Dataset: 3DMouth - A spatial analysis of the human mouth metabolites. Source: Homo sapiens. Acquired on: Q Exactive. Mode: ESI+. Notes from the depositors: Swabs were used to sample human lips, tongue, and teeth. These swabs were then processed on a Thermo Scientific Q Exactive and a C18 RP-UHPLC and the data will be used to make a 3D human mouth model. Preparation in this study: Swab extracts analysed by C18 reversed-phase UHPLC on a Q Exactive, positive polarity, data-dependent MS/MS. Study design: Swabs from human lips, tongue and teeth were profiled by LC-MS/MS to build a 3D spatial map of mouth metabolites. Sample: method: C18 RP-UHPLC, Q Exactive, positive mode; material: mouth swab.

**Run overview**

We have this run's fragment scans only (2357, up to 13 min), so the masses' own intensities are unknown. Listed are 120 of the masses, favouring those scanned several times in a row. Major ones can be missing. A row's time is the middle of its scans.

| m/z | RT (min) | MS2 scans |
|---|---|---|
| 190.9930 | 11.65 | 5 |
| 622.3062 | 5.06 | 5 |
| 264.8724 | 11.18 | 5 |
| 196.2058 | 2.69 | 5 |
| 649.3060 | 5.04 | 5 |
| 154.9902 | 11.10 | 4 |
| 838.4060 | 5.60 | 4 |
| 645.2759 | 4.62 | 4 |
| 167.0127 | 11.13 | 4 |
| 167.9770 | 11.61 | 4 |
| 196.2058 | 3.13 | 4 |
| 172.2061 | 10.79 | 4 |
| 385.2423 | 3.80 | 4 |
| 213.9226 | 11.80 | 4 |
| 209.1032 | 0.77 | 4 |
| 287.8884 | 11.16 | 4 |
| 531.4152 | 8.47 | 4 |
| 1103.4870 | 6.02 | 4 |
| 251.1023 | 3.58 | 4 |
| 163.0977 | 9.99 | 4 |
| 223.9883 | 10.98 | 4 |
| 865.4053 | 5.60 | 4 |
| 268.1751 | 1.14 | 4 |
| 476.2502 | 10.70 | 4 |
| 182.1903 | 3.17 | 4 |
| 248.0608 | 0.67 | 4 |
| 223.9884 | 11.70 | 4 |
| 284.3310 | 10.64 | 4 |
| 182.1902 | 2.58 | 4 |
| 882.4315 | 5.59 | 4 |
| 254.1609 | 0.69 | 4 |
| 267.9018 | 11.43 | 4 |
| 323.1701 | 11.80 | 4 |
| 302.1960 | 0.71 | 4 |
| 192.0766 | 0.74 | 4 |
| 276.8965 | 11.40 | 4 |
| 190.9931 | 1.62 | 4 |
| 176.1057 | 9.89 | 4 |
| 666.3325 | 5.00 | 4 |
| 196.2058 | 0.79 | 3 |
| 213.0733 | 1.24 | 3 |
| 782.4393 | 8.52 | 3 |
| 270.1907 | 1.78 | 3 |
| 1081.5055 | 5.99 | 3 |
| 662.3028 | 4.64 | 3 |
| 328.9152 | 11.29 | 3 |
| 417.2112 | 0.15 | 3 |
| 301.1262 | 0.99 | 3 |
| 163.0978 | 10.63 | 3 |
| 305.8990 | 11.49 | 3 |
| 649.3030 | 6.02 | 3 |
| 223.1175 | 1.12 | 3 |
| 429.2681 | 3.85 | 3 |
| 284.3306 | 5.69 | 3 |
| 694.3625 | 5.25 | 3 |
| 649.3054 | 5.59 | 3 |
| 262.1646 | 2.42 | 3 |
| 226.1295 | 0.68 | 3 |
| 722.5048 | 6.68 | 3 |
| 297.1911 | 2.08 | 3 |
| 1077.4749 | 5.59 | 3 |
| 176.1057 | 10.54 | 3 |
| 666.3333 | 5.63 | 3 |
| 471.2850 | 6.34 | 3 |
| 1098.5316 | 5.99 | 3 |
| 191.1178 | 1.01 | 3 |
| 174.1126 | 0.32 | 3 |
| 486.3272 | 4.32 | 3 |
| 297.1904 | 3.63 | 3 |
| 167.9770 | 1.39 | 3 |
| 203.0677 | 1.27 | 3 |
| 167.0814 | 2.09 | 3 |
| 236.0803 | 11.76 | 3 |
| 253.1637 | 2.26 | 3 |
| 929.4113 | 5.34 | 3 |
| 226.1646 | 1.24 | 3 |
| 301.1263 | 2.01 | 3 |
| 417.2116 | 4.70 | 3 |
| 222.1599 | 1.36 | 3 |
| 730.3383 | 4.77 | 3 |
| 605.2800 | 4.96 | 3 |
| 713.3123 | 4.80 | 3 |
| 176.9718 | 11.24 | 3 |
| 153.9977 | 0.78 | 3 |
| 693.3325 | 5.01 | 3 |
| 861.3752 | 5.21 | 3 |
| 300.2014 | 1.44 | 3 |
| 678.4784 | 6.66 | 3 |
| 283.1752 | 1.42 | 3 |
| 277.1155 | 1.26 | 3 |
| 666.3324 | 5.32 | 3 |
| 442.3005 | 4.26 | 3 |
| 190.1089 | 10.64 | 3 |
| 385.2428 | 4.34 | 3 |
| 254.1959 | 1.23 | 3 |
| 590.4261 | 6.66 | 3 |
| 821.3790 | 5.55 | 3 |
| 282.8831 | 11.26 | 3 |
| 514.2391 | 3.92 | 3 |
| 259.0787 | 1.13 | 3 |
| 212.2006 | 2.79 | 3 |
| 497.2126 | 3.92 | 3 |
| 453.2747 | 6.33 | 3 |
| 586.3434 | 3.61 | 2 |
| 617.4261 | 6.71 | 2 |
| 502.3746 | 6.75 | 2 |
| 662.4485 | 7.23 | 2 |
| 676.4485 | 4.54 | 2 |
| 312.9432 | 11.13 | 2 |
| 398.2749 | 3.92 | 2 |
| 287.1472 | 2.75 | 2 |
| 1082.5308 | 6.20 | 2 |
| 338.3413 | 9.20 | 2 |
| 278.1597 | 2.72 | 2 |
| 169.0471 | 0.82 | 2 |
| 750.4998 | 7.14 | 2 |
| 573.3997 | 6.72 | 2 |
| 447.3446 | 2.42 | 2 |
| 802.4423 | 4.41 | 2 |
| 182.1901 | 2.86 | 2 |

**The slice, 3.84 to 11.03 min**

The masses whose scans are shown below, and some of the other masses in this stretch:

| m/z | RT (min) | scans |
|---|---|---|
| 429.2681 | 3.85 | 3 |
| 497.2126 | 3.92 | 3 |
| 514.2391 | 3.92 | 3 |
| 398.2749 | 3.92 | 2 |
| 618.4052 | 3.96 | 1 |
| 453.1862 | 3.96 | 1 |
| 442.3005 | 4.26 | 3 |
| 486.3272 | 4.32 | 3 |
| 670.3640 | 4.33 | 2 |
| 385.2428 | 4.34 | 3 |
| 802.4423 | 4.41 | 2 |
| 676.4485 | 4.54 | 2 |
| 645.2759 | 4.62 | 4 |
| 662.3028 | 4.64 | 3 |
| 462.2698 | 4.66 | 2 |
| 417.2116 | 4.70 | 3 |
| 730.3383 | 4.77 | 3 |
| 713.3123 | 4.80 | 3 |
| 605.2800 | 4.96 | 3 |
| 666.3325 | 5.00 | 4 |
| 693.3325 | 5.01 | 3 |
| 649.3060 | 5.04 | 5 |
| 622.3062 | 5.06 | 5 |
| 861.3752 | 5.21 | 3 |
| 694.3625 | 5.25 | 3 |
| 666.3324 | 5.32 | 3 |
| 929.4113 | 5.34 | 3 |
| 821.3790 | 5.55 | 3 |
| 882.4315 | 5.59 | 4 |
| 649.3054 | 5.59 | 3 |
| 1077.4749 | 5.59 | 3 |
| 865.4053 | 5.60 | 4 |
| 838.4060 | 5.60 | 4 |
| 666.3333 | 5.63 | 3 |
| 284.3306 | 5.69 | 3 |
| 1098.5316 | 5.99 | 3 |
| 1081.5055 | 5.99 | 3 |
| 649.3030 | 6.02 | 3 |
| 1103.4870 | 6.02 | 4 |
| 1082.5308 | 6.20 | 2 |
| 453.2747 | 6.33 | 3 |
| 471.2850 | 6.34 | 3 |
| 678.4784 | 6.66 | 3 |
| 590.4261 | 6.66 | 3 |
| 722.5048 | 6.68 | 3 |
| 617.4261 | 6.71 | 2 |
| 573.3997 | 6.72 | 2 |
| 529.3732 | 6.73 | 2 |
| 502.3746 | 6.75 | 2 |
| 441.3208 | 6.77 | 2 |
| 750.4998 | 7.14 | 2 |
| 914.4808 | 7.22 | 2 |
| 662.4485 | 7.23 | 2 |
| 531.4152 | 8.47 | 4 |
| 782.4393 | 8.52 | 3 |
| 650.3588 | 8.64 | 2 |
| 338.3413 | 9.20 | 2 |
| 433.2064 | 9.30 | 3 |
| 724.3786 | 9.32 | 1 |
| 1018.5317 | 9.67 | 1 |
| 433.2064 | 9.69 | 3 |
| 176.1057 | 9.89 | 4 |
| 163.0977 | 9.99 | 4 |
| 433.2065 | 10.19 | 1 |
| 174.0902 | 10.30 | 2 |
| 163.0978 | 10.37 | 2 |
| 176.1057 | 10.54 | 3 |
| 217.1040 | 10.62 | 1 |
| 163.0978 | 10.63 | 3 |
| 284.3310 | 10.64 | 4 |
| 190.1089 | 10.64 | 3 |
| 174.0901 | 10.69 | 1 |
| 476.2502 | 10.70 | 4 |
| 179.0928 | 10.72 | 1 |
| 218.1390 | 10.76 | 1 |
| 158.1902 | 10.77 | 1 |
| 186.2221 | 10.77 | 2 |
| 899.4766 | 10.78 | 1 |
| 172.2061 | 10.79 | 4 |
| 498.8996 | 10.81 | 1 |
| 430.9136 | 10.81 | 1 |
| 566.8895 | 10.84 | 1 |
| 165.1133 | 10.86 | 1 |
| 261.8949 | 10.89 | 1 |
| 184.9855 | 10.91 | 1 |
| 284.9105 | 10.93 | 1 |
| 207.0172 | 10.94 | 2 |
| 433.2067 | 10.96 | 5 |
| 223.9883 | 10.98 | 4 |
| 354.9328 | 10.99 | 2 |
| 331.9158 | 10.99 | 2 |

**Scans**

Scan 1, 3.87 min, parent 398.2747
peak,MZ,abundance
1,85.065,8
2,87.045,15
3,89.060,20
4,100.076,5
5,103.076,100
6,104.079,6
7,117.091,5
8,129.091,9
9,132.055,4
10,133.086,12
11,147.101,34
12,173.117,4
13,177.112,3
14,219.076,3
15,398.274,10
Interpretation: [M+NH4]+ of C18H36O8; best candidate, uncertain: C=CCOCCOCCOCCOCCOCCOCCOCCOC. (p = 0.68).
Ranked candidates for C18H36O8 [M+NH4]+: C=CCOCCOCCOCCOCCOCCOCCOCCOC 68% | something else 32%
Peak assignments: 85.065: C5H9O+ | 87.045: C4H7O2+ | 89.060: C4H9O2+ | 103.076: C5H11O2+ | 117.091: C6H13O2+ | 129.091: C7H13O2+ | 147.101: C7H15O3+ | 398.274: C18H40NO8+ (precursor)

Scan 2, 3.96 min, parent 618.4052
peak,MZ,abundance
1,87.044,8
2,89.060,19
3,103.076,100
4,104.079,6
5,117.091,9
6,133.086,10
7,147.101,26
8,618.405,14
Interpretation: [M+NH4]+ of C28H56O13; best candidate, uncertain: C=CCOCCOCCOCCOCCOCCOCCOCCOCCOCCOCCOCCOCCOC. (p = 0.57).
Ranked candidates for C28H56O13 [M+NH4]+: C=CCOCCOCCOCCOCCOCCOCCOCCOCCOCCOCCOCCOCCOC 57% | COCCOCCOCCOCCOCCOCCOCCOCCOCCOCCOCCOC1CCCCO1 5% | C=COCCCOCCOCCOCCOCCOCCOCCOCCOCCOCCOCCOCCOC 3% | something else 35%
Peak assignments: 87.044: C4H7O2+ | 89.060: C4H9O2+ | 103.076: C5H11O2+ | 117.091: C6H13O2+ | 147.101: C7H15O3+ | 618.405: C28H60NO13+ (precursor)

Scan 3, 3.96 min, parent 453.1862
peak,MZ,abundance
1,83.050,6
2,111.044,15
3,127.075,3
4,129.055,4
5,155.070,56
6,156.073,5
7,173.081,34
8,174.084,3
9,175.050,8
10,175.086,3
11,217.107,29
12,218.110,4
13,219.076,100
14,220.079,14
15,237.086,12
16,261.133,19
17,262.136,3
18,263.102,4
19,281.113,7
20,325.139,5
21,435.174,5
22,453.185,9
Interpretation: Tentative formulas, best first: C25H29N2O4S+ 0.11.

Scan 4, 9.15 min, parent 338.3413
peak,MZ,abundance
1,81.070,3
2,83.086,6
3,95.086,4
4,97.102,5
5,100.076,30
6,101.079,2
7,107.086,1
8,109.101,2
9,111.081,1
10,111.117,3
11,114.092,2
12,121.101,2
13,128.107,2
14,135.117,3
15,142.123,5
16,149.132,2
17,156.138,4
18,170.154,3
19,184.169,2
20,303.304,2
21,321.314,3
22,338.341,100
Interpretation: C22H44NO+; most likely C22H43NO as [M+H]+. No structure assigned. (p = 0.88). Likely class: Fatty Acyls.
Peak assignments: 81.070: C6H9+ | 83.086: C6H11+ | 95.086: C7H11+ | 97.102: C7H13+ | 100.076: C5H10NO+ | 107.086: C8H11+ | 109.101: C8H13+ | 111.081: C7H11O+ | 111.117: C8H15+ | 114.092: C6H12NO+ | 121.101: C9H13+ | 128.107: C7H14NO+ | 135.117: C10H15+ | 142.123: C8H16NO+ | 149.132: C11H17+ | 156.138: C9H18NO+ | 170.154: C10H20NO+ | 184.169: C11H22NO+ | 303.304: C22H39+ | 321.314: C22H41O+ | 338.341: C22H44NO+ (precursor)

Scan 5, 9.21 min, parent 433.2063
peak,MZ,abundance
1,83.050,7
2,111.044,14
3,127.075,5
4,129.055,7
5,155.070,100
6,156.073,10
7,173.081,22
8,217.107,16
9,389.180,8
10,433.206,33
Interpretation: [M+H]+ of C20H32O10; best candidate, uncertain: 1,4,7,14,17,20-hexaoxacyclohexacosane-8,13,21,26-tetrone, O=C1CCCCC(=O)OCCOCCOC(=O)CCCCC(=O)OCCOCCO1. (p = 0.67).
Ranked candidates for C20H32O10 [M+H]+: 1,4,7,14,17,20-hexaoxacyclohexacosane-8,13,21,26-tetrone, O=C1CCCCC(=O)OCCOCCOC(=O)CCCCC(=O)OCCOCCO1 67% | something else 33%
Peak assignments: 83.050: C5H7O+ | 111.044: C6H7O2+ | 127.075: C7H11O2+ | 129.055: C6H9O3+ | 173.081: C8H13O4+ | 217.107: C10H17O5+ | 389.180: C18H29O9+ | 433.206: C20H33O10+ (precursor)

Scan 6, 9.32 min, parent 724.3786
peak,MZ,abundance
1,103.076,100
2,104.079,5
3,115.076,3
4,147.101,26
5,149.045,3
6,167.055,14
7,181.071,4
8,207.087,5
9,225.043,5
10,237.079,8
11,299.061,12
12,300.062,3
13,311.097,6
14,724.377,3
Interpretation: Tentative formulas, best first: C33H58NO16+ 0.11.

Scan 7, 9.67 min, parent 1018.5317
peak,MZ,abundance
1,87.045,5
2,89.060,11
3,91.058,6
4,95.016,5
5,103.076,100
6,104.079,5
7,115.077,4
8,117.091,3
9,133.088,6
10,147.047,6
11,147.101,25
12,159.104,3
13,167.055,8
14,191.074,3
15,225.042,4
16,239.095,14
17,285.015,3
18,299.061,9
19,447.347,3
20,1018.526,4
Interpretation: Low-mass fragments fit 89.060 C4H9O2+, 87.045 C4H7O2+.

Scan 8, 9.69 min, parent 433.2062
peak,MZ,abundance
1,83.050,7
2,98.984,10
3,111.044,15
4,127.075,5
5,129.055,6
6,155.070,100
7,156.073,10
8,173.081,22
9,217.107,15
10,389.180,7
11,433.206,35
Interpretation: [M+H]+ of C20H32O10; best candidate, uncertain: 1,4,7,14,17,20-hexaoxacyclohexacosane-8,13,21,26-tetrone, O=C1CCCCC(=O)OCCOCCOC(=O)CCCCC(=O)OCCOCCO1. (p = 0.67).
Ranked candidates for C20H32O10 [M+H]+: 1,4,7,14,17,20-hexaoxacyclohexacosane-8,13,21,26-tetrone, O=C1CCCCC(=O)OCCOCCOC(=O)CCCCC(=O)OCCOCCO1 67% | something else 33%
Peak assignments: 83.050: C5H7O+ | 111.044: C6H7O2+ | 127.075: C7H11O2+ | 129.055: C6H9O3+ | 173.081: C8H13O4+ | 217.107: C10H17O5+ | 389.180: C18H29O9+ | 433.206: C20H33O10+ (precursor)

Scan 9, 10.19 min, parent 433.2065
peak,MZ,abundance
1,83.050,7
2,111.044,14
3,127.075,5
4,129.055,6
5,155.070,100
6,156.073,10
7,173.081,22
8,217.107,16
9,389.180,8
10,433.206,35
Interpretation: [M+H]+ of C20H32O10; best candidate, uncertain: 1,4,7,14,17,20-hexaoxacyclohexacosane-8,13,21,26-tetrone, O=C1CCCCC(=O)OCCOCCOC(=O)CCCCC(=O)OCCOCCO1. (p = 0.67).
Ranked candidates for C20H32O10 [M+H]+: 1,4,7,14,17,20-hexaoxacyclohexacosane-8,13,21,26-tetrone, O=C1CCCCC(=O)OCCOCCOC(=O)CCCCC(=O)OCCOCCO1 67% | something else 33%
Peak assignments: 83.050: C5H7O+ | 111.044: C6H7O2+ | 127.075: C7H11O2+ | 129.055: C6H9O3+ | 173.081: C8H13O4+ | 217.107: C10H17O5+ | 389.180: C18H29O9+ | 433.206: C20H33O10+ (precursor)

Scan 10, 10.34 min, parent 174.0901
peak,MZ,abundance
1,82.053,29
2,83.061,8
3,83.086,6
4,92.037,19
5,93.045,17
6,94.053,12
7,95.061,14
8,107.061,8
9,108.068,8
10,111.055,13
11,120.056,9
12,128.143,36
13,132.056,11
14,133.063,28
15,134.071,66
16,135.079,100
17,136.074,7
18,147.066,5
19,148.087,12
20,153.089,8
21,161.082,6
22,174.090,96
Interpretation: Low-mass fragments fit 83.086 C6H11+.

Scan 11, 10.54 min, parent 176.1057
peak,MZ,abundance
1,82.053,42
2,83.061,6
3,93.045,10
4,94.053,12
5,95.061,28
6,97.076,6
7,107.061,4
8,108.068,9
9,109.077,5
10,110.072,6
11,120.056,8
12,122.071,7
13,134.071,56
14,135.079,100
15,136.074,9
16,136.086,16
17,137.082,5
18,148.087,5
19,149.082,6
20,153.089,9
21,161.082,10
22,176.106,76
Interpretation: Low-mass fragments fit 109.077 C6H9N2+.

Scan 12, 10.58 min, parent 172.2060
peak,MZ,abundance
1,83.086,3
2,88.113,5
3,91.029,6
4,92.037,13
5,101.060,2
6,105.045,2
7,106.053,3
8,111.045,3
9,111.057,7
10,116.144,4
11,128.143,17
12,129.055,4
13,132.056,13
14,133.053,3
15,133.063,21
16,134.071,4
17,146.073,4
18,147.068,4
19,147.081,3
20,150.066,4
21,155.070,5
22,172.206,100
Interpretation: Ion formula probably C11H26N+. This spectrum alone may not be enough to confirm it.

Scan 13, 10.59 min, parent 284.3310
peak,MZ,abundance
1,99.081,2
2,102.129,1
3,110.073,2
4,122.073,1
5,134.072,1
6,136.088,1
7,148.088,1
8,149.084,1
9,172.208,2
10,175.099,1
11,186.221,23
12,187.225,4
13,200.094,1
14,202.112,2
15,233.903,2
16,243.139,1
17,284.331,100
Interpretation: Ion formula probably C19H42N+. This scan alone may not settle the call. (p = 0.81).
Peak assignments: 102.129: C6H16N+ | 172.208: C11H26N+ | 186.221: C12H28N+ | 284.331: C19H42N+ (precursor)

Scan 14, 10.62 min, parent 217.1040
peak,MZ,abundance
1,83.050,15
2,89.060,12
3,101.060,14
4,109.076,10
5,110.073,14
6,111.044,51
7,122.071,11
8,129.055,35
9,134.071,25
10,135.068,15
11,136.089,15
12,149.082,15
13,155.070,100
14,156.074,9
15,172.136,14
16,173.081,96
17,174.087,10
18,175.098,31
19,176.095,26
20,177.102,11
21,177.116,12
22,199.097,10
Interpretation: Low-mass fragments fit 89.060 C4H9O2+. Tentative formulas, best first: C9H14N4NaO+ 0.22. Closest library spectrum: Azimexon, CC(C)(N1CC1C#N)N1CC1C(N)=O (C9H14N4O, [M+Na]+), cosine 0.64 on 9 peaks; too weak to name it.

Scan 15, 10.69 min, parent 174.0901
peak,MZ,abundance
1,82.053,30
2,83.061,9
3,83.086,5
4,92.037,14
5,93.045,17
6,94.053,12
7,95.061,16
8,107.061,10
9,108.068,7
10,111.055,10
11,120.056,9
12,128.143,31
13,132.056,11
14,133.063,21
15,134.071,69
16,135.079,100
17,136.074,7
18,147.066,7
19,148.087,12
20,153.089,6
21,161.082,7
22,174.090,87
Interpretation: Low-mass fragments fit 83.086 C6H11+.

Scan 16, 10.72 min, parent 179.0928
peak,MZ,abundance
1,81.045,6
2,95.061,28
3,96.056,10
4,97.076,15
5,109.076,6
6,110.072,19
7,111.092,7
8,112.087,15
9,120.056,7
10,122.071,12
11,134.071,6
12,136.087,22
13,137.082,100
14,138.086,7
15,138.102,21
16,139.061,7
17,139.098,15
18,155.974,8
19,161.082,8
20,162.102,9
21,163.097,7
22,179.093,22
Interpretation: C8H11N4O+; most likely C8H10N4O as [M+H]+. No structure assigned. (p = 0.82).
Peak assignments: 81.045: C4H5N2+ | 95.061: C5H7N2+ | 96.056: C4H6N3+ | 97.076: C5H9N2+ | 109.076: C6H9N2+ | 110.072: C5H8N3+ | 111.092: C6H11N2+ | 112.087: C5H10N3+ | 120.056: C6H6N3+ | 122.071: C6H8N3+ | 134.071: C7H8N3+ | 136.087: C7H10N3+ | 137.082: C6H9N4+ | 139.061: C5H7N4O+ | 161.082: C8H9N4+ | 179.093: C8H11N4O+ (precursor)

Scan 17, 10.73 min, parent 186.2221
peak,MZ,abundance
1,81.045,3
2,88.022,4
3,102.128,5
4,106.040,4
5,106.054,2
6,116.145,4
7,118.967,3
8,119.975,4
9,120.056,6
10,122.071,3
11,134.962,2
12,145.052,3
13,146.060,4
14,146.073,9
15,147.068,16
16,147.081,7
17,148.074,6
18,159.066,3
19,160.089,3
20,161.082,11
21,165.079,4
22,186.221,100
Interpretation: Ion formula probably C12H28N+. May be an in-source fragment.

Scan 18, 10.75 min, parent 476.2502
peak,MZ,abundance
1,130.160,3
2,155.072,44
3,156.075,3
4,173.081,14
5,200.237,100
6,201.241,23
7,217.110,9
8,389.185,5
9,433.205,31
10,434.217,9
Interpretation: Tentative formulas, best first: C22H38NO10+ 0.31.

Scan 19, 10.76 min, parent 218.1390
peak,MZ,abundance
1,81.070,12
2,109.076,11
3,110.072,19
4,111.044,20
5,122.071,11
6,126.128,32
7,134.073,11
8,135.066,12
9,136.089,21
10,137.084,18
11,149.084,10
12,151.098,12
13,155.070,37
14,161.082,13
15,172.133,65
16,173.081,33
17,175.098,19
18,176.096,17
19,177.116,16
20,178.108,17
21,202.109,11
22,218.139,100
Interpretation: Ion formula probably C10H20NO4+. (p = 0.85).
Peak assignments: 81.070: C6H9+ | 111.044: C6H7O2+ | 126.128: C8H16N+ | 135.066: C5H11O4+ | 151.098: C6H15O4+ | 161.082: C7H13O4+ | 172.133: C9H18NO2+ | 173.081: C8H13O4+ | 175.098: C8H15O4+ | 178.108: C7H16NO4+ | 202.109: C9H16NO4+ | 218.139: C10H20NO4+ (precursor)

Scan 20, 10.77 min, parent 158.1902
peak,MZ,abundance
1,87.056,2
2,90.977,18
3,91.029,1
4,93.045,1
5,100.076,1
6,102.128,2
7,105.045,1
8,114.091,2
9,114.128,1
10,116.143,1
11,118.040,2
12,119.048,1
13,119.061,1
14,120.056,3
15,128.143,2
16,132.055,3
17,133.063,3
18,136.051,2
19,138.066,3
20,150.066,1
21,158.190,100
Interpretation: Likely inorganic or metal-containing ion. This scan alone may not settle the call. (p = 0.71)

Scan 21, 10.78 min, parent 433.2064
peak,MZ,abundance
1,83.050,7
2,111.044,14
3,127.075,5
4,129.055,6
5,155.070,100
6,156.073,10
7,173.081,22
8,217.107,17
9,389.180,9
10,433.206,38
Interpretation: [M+H]+ of C20H32O10; best candidate, uncertain: 1,4,7,14,17,20-hexaoxacyclohexacosane-8,13,21,26-tetrone, O=C1CCCCC(=O)OCCOCCOC(=O)CCCCC(=O)OCCOCCO1. (p = 0.67).
Ranked candidates for C20H32O10 [M+H]+: 1,4,7,14,17,20-hexaoxacyclohexacosane-8,13,21,26-tetrone, O=C1CCCCC(=O)OCCOCCOC(=O)CCCCC(=O)OCCOCCO1 67% | something else 33%
Peak assignments: 83.050: C5H7O+ | 111.044: C6H7O2+ | 127.075: C7H11O2+ | 129.055: C6H9O3+ | 173.081: C8H13O4+ | 217.107: C10H17O5+ | 389.180: C18H29O9+ | 433.206: C20H33O10+ (precursor)

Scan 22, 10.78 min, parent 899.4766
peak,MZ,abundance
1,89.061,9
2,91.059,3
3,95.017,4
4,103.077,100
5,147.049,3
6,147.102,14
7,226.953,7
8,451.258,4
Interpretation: Low-mass fragments fit 103.077 C5H11O2+, 89.061 C4H9O2+.

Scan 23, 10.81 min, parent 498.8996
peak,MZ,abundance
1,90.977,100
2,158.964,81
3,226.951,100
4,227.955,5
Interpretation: Likely salt cluster ion. (p = 0.96)

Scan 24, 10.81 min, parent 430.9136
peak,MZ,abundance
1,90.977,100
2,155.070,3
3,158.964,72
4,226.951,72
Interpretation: Likely salt cluster ion. (p = 0.80)

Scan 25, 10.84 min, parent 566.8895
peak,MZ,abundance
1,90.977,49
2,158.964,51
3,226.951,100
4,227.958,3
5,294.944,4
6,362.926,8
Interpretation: Likely salt cluster ion. (p = 0.80)

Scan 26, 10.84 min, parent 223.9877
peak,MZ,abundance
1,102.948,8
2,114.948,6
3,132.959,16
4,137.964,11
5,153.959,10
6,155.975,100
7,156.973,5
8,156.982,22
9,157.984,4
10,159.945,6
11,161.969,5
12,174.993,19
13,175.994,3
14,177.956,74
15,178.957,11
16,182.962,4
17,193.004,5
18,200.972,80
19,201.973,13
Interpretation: Likely inorganic or metal-containing ion. (p = 0.80)

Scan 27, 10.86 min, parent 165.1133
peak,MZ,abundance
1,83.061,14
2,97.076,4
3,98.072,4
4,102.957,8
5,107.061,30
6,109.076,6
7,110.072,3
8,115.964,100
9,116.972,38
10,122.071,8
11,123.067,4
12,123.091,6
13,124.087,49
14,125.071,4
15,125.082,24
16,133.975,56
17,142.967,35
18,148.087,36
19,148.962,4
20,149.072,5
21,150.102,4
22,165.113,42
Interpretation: Ion formula probably C8H13N4+. Much of the strong signal is not assigned to this ion.

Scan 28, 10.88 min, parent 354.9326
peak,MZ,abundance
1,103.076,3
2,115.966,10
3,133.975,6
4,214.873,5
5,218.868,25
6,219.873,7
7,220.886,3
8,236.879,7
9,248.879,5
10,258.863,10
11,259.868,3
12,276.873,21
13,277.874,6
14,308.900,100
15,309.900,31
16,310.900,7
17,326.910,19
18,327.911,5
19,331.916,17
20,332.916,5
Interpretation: Likely inorganic or metal-containing ion. (p = 0.80)

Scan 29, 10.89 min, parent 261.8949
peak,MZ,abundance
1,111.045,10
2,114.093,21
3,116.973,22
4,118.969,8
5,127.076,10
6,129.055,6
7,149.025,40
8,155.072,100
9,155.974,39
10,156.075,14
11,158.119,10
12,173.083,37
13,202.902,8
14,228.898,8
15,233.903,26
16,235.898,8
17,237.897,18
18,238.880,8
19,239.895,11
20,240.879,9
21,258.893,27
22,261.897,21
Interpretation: Likely inorganic or metal-containing ion. (p = 0.80)

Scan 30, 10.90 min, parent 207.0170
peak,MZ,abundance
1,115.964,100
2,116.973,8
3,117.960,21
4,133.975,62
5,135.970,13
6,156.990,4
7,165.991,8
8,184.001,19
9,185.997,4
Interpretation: Likely inorganic or metal-containing ion. (p = 0.80)

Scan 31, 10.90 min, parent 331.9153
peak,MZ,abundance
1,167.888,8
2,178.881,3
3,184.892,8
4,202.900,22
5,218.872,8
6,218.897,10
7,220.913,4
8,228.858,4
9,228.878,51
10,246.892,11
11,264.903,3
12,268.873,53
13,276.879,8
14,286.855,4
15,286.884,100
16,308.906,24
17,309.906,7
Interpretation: Likely inorganic or metal-containing ion. (p = 0.80)

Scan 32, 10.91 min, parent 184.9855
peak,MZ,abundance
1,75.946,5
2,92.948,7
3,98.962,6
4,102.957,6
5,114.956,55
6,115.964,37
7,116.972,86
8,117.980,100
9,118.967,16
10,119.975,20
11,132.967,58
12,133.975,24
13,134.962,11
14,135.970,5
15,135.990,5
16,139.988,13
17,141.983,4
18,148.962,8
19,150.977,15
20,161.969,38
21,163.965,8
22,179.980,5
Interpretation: Likely inorganic or metal-containing ion. (p = 0.80)

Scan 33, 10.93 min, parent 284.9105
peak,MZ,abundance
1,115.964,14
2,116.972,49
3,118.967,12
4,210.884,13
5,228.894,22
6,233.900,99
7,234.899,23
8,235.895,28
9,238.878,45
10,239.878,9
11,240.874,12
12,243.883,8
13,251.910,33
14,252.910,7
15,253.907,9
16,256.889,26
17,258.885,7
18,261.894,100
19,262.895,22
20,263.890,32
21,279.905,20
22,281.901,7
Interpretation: Likely inorganic or metal-containing ion. (p = 0.80)

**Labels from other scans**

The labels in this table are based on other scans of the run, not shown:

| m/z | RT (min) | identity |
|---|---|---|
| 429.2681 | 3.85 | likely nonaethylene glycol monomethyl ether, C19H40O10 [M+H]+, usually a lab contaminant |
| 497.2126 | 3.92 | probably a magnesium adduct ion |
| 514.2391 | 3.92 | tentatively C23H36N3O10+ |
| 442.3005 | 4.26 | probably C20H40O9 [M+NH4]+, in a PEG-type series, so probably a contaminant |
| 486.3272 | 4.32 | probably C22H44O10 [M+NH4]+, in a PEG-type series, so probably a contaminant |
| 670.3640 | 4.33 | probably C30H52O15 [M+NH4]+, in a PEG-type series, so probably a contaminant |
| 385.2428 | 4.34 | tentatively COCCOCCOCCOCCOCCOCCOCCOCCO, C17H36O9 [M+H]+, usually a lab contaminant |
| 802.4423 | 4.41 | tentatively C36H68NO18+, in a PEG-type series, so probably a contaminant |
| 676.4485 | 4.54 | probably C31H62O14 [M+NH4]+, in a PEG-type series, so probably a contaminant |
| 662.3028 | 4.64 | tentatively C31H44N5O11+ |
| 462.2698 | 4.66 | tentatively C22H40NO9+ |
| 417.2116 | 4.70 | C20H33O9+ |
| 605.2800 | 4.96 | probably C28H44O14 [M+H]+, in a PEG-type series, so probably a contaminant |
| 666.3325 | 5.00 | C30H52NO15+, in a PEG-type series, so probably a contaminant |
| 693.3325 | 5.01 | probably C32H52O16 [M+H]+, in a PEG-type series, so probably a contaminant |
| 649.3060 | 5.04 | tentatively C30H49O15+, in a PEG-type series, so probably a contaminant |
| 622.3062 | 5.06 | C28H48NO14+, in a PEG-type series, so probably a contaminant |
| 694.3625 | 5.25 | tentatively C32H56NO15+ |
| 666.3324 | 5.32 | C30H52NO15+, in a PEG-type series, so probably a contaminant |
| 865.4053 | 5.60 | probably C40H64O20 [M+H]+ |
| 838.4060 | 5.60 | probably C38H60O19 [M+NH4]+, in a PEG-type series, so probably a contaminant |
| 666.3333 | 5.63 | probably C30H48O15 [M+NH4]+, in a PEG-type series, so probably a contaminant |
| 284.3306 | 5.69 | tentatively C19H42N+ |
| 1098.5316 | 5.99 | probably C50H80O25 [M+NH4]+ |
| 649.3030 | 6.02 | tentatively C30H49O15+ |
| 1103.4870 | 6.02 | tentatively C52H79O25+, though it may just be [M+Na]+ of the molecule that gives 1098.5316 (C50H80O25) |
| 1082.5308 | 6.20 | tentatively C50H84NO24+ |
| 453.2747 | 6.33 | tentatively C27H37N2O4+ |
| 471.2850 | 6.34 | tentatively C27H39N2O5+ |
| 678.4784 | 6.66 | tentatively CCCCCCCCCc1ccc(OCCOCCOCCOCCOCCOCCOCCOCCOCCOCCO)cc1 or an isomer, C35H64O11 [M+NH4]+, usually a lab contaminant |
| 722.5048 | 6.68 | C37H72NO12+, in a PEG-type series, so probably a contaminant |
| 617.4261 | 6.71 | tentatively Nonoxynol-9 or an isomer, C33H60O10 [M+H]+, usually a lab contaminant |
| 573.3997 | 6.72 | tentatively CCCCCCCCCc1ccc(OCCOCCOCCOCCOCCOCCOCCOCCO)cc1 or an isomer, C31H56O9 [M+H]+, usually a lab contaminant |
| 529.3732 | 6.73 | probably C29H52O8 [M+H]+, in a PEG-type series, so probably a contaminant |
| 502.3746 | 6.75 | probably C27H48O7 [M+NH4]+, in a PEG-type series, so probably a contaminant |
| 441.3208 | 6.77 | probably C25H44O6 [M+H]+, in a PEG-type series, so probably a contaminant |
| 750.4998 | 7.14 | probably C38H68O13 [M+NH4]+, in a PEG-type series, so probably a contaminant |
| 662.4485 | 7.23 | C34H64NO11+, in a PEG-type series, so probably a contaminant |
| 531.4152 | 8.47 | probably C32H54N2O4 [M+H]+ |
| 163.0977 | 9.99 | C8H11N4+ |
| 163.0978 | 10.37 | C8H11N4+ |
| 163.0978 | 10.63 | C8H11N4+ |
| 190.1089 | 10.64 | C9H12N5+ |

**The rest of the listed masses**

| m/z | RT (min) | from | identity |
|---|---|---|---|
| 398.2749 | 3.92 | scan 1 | tentatively C=CCOCCOCCOCCOCCOCCOCCOCCOC, C18H36O8 [M+NH4]+, usually a lab contaminant |
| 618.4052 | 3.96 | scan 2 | tentatively C=CCOCCOCCOCCOCCOCCOCCOCCOCCOCCOCCOCCOCCOC, C28H56O13 [M+NH4]+, usually a lab contaminant |
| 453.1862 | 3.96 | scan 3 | no label |
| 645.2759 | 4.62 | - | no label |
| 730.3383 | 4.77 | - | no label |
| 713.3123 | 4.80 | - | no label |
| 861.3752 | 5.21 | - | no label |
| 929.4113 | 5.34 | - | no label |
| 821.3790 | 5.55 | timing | probably [M+H]+ of the molecule that gives 838.4060 (C38H60O19), in a PEG-type series, so probably a contaminant |
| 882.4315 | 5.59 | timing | probably [M+NH4]+ of the molecule that gives 865.4053 (C40H64O20) |
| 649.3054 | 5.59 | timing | probably [M+H]+ of the molecule that gives 666.3333 (C30H48O15), in a PEG-type series, so probably a contaminant |
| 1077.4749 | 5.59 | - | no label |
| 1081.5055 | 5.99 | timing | probably [M+H]+ of the molecule that gives 1098.5316 (C50H80O25) |
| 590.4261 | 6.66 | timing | probably [M+NH4]+ of the molecule that gives 573.3997 (tentatively CCCCCCCCCc1ccc(OCCOCCOCCOCCOCCOCCOCCOCCO)cc1 or an isomer), usually a lab contaminant |
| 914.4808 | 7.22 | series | probably an ethoxylated polymer, in a series 44.026 Da apart in neutral mass |
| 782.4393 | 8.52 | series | probably an ethoxylated polymer, in a series 44.026 Da apart in neutral mass |
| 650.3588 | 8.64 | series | probably an ethoxylated polymer, in a series 44.026 Da apart in neutral mass |
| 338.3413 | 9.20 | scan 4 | probably C22H43NO [M+H]+ |
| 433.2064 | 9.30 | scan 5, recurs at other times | tentatively 1,4,7,14,17,20-hexaoxacyclohexacosane-8,13,21,26-tetrone, C20H32O10 [M+H]+, usually a lab contaminant (perhaps background, or a peak's tail) |
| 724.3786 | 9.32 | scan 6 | no label |
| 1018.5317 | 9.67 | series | probably an ethoxylated polymer, in a series 44.026 Da apart in neutral mass |
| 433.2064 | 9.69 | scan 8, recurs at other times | tentatively 1,4,7,14,17,20-hexaoxacyclohexacosane-8,13,21,26-tetrone, C20H32O10 [M+H]+, usually a lab contaminant (perhaps background, or a peak's tail) |
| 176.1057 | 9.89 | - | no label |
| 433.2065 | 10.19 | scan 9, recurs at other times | tentatively 1,4,7,14,17,20-hexaoxacyclohexacosane-8,13,21,26-tetrone, C20H32O10 [M+H]+, usually a lab contaminant (perhaps background, or a peak's tail) |
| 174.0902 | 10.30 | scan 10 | no label |
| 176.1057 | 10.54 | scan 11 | no label |
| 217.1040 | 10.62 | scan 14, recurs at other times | no label (perhaps background, or a peak's tail) |
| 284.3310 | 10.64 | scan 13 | tentatively C19H42N+ |
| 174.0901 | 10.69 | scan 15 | no label |
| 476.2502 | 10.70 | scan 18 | no label |
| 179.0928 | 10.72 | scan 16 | probably C8H10N4O [M+H]+ |
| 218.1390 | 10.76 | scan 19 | tentatively C10H20NO4+ |
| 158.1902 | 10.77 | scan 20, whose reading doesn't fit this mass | no label |
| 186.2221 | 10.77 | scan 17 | tentatively C12H28N+ |
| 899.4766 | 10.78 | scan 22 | no label |
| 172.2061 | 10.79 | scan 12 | tentatively C11H26N+ |
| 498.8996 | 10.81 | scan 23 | probably a salt cluster ion |
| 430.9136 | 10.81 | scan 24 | probably a salt cluster ion |
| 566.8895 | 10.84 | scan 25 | probably a salt cluster ion |
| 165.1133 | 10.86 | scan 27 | tentatively C8H13N4+ (the spectrum may be mixed) |
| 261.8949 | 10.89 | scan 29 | probably an inorganic or metal-containing ion |
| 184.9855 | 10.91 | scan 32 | probably an inorganic or metal-containing ion |
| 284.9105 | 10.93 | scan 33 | probably an inorganic or metal-containing ion |
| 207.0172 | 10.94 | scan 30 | probably an inorganic or metal-containing ion |
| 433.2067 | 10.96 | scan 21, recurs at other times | tentatively 1,4,7,14,17,20-hexaoxacyclohexacosane-8,13,21,26-tetrone, C20H32O10 [M+H]+, usually a lab contaminant (perhaps background, or a peak's tail) |
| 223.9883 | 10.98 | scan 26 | probably an inorganic or metal-containing ion |
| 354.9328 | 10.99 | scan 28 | probably an inorganic or metal-containing ion |
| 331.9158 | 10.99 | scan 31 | probably an inorganic or metal-containing ion |

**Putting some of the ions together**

- At 5.60 min, 2 masses probably come from one molecule, C40H64O20: 865.4053 [M+H]+ and 882.4315 [M+NH4]+.
- At 5.60 min, 2 masses probably come from one molecule, C38H60O19, in a PEG-type series, so probably a contaminant: 838.4060 [M+NH4]+ and 821.3790 [M+H]+.
- At 5.63 min, 2 masses probably come from one molecule, C30H48O15, in a PEG-type series, so probably a contaminant: 666.3333 [M+NH4]+ and 649.3054 [M+H]+.
- At 5.99 min, 2 masses probably come from one molecule, C50H80O25: 1098.5316 [M+NH4]+ and 1081.5055 [M+H]+.
- At 6.72 min, 2 masses probably come from one molecule, tentatively CCCCCCCCCc1ccc(OCCOCCOCCOCCOCCOCCOCCOCCO)cc1 or an isomer (C31H56O9), usually a lab contaminant: 573.3997 [M+H]+ and 590.4261 [M+NH4]+.